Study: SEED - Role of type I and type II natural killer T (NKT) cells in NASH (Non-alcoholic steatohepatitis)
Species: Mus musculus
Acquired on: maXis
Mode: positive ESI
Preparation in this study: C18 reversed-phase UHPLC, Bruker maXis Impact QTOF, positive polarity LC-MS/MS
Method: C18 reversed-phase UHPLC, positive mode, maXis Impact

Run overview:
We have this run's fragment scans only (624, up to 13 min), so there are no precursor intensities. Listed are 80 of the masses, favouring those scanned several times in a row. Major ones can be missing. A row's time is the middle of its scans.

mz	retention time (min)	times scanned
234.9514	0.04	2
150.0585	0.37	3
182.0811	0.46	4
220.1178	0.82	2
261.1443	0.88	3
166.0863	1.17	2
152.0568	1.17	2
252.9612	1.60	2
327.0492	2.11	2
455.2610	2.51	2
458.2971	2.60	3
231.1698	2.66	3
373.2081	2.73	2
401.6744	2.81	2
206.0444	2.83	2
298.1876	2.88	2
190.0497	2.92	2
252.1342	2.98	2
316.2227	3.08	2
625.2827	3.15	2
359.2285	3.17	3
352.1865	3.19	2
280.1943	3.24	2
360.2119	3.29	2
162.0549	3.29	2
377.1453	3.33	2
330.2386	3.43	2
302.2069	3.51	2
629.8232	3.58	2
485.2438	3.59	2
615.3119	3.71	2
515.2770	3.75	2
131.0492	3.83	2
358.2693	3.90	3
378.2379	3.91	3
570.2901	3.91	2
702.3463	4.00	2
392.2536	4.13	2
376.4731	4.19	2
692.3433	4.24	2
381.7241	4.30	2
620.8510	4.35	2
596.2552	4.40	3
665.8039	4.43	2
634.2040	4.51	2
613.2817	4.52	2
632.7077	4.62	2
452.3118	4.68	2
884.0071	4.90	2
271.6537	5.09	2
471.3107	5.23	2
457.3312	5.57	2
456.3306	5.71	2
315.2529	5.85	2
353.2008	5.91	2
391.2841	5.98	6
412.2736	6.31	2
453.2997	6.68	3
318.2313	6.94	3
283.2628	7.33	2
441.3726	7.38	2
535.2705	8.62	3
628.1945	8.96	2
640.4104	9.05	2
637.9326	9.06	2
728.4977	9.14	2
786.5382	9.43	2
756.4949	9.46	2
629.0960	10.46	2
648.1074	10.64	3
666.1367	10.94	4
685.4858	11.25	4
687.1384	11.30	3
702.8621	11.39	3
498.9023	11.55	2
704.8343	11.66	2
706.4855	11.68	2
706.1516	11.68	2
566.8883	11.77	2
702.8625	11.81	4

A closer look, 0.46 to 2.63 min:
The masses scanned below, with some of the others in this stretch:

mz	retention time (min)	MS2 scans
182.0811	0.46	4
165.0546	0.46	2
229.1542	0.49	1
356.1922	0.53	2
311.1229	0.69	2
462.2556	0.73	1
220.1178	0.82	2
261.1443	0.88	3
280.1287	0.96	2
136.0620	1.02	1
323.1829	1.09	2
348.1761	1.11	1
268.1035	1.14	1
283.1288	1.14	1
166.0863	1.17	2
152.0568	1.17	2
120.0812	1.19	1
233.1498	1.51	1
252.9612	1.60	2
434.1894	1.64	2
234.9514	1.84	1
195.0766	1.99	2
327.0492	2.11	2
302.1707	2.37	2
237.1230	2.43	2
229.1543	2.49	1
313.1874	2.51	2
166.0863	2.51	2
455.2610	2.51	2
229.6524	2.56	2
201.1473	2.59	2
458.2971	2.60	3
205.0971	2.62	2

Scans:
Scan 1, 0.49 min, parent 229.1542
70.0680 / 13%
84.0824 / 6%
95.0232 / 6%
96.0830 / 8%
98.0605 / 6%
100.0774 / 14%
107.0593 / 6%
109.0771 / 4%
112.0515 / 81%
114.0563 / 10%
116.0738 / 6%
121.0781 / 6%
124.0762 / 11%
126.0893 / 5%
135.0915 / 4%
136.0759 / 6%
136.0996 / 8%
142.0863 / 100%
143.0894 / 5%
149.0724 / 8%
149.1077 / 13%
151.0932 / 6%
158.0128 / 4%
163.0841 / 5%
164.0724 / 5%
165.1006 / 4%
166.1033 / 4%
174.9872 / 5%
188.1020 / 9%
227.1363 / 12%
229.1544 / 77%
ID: The ion is C11H21N2O3+.
Annotated peaks:
  229.1544 C11H21N2O3+ (precursor)
  149.1077 C9H13N2+
  142.0863 C7H12NO2+ (loss of C4H9NO)
  136.0759 C8H10NO+
  135.0915 C8H11N2+
  124.0762 C7H10NO+
  98.0605 C5H8NO+
  95.0232 C4H3N2O+

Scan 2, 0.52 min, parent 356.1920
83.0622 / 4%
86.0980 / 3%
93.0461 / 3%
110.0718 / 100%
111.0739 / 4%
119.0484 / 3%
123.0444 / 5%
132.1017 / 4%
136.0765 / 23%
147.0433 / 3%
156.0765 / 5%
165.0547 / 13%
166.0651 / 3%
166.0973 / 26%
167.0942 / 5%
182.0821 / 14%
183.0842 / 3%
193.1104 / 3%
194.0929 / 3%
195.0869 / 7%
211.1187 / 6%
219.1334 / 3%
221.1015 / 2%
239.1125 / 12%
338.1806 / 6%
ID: Ion C15H26N5O5+, likely [M+H]+ of C15H25N5O5; structure open.
Annotated peaks:
  211.1187 C9H15N4O2+
  182.0821 C9H12NO3+
  166.0973 C8H12N3O+
  165.0547 C9H9O3+
  156.0765 C6H10N3O2+
  136.0765 C8H10NO+
  123.0444 C7H7O2+
  110.0718 C5H8N3+
Candidates for C15H25N5O5 [M+H]+, with the chance of each:
  CC(C)C(NC(=O)C(NC(=O)C(N)Cc1cnc[nH]1)C(C)O)C(=O)O (0.29)
  not listed (0.71)

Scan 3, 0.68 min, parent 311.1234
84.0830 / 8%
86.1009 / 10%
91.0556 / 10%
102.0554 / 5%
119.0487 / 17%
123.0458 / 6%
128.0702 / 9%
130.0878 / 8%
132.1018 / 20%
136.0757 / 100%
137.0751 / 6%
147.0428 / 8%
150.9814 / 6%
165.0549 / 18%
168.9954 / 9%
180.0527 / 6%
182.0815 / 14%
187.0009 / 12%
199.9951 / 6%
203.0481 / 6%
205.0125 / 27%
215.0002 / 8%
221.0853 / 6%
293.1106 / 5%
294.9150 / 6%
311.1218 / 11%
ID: [M+H]+ of C14H18N2O6; a weak lead is Glutamyltyrosine, NC(CCC(=O)NC(Cc1ccc(O)cc1)C(=O)O)C(=O)O or something close to it. Class: Carboxylic acids and derivatives.
Annotated peaks:
  311.1218 C14H19N2O6+ (precursor)
  182.0815 C9H12NO3+
  165.0549 C9H9O3+
  136.0757 C8H10NO+
  132.1018 C6H14NO2+
  128.0702 C6H10NO2+
  119.0487 C8H7O+
  102.0554 C4H8NO2+

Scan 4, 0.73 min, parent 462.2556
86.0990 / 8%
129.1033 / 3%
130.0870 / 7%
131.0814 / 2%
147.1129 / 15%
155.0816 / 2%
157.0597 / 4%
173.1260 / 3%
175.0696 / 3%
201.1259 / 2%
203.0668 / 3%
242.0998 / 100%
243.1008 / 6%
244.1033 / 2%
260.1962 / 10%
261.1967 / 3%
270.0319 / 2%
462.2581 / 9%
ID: By mass alone: 147.1129 C6H15N2O2+. Tentative formulas, best first: C19H36N5O8+ 0.08. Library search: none.

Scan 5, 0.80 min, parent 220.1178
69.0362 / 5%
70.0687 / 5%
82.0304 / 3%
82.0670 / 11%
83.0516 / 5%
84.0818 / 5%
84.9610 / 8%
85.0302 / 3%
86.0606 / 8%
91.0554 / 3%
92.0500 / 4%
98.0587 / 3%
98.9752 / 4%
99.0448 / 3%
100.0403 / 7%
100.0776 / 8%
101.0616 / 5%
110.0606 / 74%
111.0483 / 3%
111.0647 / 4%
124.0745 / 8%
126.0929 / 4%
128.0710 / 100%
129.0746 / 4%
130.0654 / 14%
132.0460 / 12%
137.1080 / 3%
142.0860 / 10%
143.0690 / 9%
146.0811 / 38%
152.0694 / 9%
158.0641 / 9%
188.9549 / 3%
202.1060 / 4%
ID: Ion formula probably C9H18NO5+. The call may need more than this one scan.
Annotated peaks:
  146.0811 C6H12NO3+ (loss of C3H6O2)
  142.0860 C7H12NO2+ (loss of C2H6O3)
  130.0654 C9H8N+
  128.0710 C6H10NO2+ (loss of C3H8O3)
  110.0606 C6H8NO+
  100.0403 C4H6NO2+
  86.0606 C4H8NO+
  84.0818 C5H10N+

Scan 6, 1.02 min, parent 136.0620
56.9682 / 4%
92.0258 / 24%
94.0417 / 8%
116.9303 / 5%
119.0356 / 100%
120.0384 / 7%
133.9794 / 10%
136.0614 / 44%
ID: Ion formula probably C5H6N5+. This scan alone may not settle the call.
Annotated peaks:
  136.0614 C5H6N5+ (precursor)
  119.0356 C5H3N4+ (loss of NH3)

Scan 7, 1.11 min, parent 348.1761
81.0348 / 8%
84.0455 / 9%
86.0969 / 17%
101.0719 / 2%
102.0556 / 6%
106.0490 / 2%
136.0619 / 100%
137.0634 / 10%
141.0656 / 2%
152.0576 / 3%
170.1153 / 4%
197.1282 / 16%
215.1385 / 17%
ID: Ion formula probably C14H26N3O7+. The call may need more than this one scan.

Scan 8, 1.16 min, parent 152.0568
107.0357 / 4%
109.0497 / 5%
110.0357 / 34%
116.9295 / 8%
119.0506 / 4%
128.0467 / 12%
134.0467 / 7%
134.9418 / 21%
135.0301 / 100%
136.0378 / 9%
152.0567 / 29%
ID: Level 2: guanine | C5H5N5O | [M+H]+ | Nc1nc(=O)c2[nH]cnc2[nH]1. Class: Organoheterocyclic compounds > Imidazopyrimidines.
Annotated peaks:
  152.0567 C5H6N5O+ (precursor)
  135.0301 C5H3N4O+ (loss of NH3)
  134.0467 C5H4N5+ (loss of H2O)
  110.0357 C4H4N3O+ (loss of CH2N2)

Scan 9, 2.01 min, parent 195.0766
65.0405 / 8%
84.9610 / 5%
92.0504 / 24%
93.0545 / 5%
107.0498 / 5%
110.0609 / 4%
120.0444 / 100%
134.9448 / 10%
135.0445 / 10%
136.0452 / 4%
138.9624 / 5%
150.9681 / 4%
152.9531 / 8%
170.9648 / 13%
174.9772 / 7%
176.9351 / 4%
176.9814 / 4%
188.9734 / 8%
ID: Ion C9H11N2O3+, likely [M+H]+ of C9H10N2O3; structure open. This scan alone may not settle the call.
Annotated peaks:
  135.0445 C8H7O2+ (loss of CH4N2O)
  120.0444 C7H6NO+ (loss of C2H5NO2)
  110.0609 C6H8NO+ (loss of C3H3NO2)
  107.0498 C7H7O+ (loss of C2H4N2O2)
  92.0504 C6H6N+
Candidates for C9H10N2O3 [M+H]+, with the chance of each:
  4-Aminohippuric acid, Nc1ccc(C(=O)NCC(=O)O)cc1 (0.26)
  2-Aminohippuric acid, Nc1ccccc1C(=O)NCC(=O)O (0.04)
  not listed (0.70)

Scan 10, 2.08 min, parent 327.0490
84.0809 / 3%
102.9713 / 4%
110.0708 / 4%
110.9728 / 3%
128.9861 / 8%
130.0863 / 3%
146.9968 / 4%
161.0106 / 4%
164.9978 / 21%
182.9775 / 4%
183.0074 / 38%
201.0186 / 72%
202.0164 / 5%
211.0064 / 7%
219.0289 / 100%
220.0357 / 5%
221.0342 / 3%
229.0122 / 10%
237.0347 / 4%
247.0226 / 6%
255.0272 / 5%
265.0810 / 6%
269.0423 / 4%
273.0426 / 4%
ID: Mass differences fit C6H10O5 to 164.9978. Tentative formulas, best first: C12H12ClN4O5+ 0.15. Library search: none.

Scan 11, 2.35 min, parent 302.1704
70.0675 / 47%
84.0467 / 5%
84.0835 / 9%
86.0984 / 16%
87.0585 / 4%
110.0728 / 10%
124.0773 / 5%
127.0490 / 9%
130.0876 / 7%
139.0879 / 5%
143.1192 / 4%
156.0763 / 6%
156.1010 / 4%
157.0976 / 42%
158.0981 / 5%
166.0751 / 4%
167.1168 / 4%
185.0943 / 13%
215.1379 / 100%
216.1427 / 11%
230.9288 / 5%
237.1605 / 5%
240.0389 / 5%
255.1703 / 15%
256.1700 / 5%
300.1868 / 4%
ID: The ion is C13H24N3O5+. This scan alone may not settle the call.

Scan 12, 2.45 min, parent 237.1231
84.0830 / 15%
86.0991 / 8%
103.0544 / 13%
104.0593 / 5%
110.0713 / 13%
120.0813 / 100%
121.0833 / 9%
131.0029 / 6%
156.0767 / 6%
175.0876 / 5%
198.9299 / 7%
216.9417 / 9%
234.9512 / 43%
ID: Ion C12H17N2O3+, likely [M+H]+ of C12H16N2O3; structure open. Class: Carboxylic acids and derivatives.
Annotated peaks:
  175.0876 C10H11N2O+ (loss of C2H6O2)
  120.0813 C8H10N+
  103.0544 C8H7+

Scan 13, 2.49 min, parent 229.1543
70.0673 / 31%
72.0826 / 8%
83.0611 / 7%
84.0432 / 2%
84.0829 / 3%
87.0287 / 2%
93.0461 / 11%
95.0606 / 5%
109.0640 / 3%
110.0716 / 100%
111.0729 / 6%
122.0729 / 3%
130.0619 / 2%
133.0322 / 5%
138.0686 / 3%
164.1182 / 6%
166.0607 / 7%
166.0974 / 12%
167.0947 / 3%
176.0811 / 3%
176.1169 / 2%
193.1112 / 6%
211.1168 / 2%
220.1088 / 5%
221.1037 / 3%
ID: Ion formula probably C11H21N2O3+. This scan alone may not settle the call.

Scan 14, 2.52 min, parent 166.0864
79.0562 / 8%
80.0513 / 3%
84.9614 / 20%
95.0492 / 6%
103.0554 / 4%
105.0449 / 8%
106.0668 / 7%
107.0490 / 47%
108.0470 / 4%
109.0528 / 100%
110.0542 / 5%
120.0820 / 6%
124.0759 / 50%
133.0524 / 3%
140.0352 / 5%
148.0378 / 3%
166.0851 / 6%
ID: Ion C9H12NO2+, likely [M+H]+ of C9H11NO2; structure open.
Annotated peaks:
  166.0851 C9H12NO2+ (precursor)
  124.0759 C7H10NO+ (loss of C2H2O)
  109.0528 C6H7NO+•
  107.0490 C7H7O+ (loss of C2H5NO)
  95.0492 C6H7O+ (loss of C3H5NO)
Candidates for C9H11NO2 [M+H]+, with the chance of each:
  N-(4-hydroxy-2-methylphenyl)acetamide, CC(=O)Nc1ccc(O)cc1C (0.21)
  not listed (0.79)

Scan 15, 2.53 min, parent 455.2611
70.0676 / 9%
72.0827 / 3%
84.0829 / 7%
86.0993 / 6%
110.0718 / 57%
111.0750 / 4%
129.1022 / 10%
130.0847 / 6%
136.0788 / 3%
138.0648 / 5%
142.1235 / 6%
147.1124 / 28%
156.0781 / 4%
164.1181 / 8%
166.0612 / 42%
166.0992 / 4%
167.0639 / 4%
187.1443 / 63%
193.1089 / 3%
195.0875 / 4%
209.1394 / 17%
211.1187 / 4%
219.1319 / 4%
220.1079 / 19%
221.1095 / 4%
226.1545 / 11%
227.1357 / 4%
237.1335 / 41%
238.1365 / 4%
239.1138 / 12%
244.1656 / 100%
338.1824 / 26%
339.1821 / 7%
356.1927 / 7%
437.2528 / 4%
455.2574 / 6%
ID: Ion C20H35N6O6+, likely [M+H]+ of C20H34N6O6; structure open. Class: Polypeptides.
Annotated peaks:
  455.2574 C20H35N6O6+ (precursor)
  356.1927 C15H26N5O5+ (loss of C5H9NO)
  339.1821 C19H23N4O2+
  338.1824 C15H24N5O4+
  244.1656 C11H22N3O3+
  239.1138 C10H15N4O3+
  237.1335 C10H21O6+
  226.1545 C11H20N3O2+
  220.1079 C11H14N3O2+
  187.1443 C9H19N2O2+
  166.0612 C7H8N3O2+
  164.1181 C9H14N3+
  147.1124 C6H15N2O2+
  142.1235 C8H16NO+
  129.1022 C6H13N2O+
  110.0718 C5H8N3+
Candidates for C20H34N6O6 [M+H]+, with the chance of each:
  CC(C)C(N)C(=O)NC(Cc1cnc[nH]1)C(=O)NC(C(=O)NC(C(=O)O)C(C)C)C(C)O (in silico) (0.16)
  not listed (0.84)

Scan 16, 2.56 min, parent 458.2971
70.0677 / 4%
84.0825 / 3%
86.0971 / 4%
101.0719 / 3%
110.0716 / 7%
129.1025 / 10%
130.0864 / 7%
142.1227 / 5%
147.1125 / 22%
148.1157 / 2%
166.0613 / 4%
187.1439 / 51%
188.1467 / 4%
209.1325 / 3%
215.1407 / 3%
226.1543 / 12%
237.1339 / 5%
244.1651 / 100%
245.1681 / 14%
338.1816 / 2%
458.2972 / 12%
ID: The ion is C21H40N5O6+. Class: Polypeptides.
Annotated peaks:
  458.2972 C21H40N5O6+ (precursor)
  244.1651 C11H22N3O3+
  237.1339 C10H21O6+
  187.1439 C9H19N2O2+
  166.0613 C7H8N3O2+
  147.1125 C6H15N2O2+
  142.1227 C8H16NO+
  130.0864 C6H12NO2+
  129.1025 C6H13N2O+
  110.0716 C5H8N3+
  86.0971 C5H12N+

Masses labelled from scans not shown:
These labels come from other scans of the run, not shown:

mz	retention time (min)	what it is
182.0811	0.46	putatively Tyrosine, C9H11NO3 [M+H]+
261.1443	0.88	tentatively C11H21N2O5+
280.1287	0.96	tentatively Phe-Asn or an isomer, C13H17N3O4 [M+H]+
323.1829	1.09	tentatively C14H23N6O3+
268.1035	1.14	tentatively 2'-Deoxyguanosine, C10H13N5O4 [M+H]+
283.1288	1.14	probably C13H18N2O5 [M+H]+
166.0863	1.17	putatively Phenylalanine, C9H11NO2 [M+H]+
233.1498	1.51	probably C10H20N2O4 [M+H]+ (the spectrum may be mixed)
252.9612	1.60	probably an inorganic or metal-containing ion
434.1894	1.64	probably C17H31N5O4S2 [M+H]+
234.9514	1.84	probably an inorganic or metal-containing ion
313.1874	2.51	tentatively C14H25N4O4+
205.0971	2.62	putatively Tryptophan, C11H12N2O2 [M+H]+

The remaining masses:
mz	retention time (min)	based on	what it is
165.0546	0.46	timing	probably [M+H-NH3]+ of the molecule that gives 182.0811 (putatively Tyrosine)
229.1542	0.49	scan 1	C11H21N2O3+
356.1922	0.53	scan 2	probably C15H25N5O5 [M+H]+
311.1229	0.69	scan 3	tentatively Glutamyltyrosine or an isomer, C14H18N2O6 [M+H]+
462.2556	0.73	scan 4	unknown
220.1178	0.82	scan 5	tentatively C9H18NO5+
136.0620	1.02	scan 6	tentatively C5H6N5+
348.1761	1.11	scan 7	tentatively C14H26N3O7+
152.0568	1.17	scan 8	putatively guanine, C5H5N5O [M+H]+
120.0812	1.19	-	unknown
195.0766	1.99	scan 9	probably C9H10N2O3 [M+H]+
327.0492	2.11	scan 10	unknown
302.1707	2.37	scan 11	probably C13H24N3O5+
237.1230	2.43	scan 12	probably C12H16N2O3 [M+H]+
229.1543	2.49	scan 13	tentatively C11H21N2O3+
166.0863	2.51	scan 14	probably C9H11NO2 [M+H]+
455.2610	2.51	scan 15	probably C20H34N6O6 [M+H]+
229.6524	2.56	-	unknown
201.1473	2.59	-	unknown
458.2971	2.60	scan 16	C21H40N5O6+

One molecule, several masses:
- At 0.46 min, 2 masses probably come from one molecule, putatively Tyrosine (C9H11NO3): 182.0811 [M+H]+ and 165.0546 [M+H-NH3]+.